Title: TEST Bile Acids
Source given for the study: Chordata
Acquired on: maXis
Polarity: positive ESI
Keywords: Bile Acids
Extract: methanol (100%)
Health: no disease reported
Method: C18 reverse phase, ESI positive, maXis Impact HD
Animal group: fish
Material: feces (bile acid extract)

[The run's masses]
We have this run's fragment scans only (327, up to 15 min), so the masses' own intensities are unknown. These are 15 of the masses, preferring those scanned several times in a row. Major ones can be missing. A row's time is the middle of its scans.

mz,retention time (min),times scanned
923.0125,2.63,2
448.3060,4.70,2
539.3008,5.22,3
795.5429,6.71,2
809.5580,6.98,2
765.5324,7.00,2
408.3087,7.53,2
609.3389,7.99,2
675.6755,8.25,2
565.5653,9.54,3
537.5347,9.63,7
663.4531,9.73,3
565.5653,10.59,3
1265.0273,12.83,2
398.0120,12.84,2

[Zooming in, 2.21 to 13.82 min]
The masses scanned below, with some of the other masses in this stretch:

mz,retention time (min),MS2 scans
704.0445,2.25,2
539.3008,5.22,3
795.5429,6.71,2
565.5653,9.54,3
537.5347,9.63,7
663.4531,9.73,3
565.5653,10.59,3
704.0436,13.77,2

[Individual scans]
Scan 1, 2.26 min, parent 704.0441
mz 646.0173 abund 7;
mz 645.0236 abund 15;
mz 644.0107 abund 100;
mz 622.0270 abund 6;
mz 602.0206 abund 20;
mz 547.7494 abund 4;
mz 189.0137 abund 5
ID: C20H23FN5O18S2+ fits the precursor's mass; [M+H]+ of C20H22FN5O18S2. Structure not assigned.
Fragment ions:
- 644.0107 = C17H18N5O18S2+ loss of C3H5F
- 645.0236 = C19H20FN3O17S2+•

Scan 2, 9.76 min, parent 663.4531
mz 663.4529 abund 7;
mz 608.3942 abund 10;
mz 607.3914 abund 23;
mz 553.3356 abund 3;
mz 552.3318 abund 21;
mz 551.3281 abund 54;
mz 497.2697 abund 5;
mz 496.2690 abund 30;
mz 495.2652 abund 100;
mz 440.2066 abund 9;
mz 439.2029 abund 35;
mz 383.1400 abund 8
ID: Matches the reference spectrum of Tris(2,4-di-tert-butylphenyl)phosphate. Formula C42H63O4P, ion [M+H]+, structure CC(C)(C)c1ccc(OP(=O)(Oc2ccc(C(C)(C)C)cc2C(C)(C)C)Oc2ccc(C(C)(C)C)cc2C(C)(C)C)c(C(C)(C)C)c1.
Fragment ions:
- 383.1400 = C22H24O4P+
- 439.2029 = C26H32O4P+
- 495.2652 = C30H40O4P+ loss of C12H24
- 551.3281 = C34H48O4P+ loss of C8H16
- 607.3914 = C38H56O4P+ loss of C4H8
- 663.4529 = C42H64O4P+ (precursor)

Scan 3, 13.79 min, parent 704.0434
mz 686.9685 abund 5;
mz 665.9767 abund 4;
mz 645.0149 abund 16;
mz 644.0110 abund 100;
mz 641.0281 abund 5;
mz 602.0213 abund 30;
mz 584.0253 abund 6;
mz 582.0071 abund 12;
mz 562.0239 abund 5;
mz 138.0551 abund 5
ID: C19H22ClF3N3O20+ fits the precursor's mass; [M+H]+ of C19H21ClF3N3O20. Structure not assigned.
Fragment ions:
- 138.0551 = C7H8NO2+
- 644.0110 = C18H18ClF3NO19+ loss of CH4N2O

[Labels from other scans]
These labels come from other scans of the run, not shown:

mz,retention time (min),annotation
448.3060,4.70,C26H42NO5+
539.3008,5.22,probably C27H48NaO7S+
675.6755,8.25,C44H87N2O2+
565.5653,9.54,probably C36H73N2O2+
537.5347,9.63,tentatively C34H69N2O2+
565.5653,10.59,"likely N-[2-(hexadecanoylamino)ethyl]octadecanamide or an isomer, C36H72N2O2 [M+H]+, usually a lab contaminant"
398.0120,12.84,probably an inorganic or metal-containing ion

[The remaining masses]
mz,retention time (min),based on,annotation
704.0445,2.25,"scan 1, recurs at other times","probably C20H22FN5O18S2 [M+H]+ (perhaps background, or a peak's tail)"
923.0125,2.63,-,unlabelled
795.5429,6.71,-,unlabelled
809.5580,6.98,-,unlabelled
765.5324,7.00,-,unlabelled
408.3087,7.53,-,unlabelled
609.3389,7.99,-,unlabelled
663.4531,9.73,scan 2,"putatively Tris(2,4-di-tert-butylphenyl)phosphate, C42H63O4P [M+H]+, usually a lab contaminant"
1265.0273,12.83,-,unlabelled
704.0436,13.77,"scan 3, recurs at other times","probably C19H21ClF3N3O20 [M+H]+ (perhaps background, or a peak's tail)"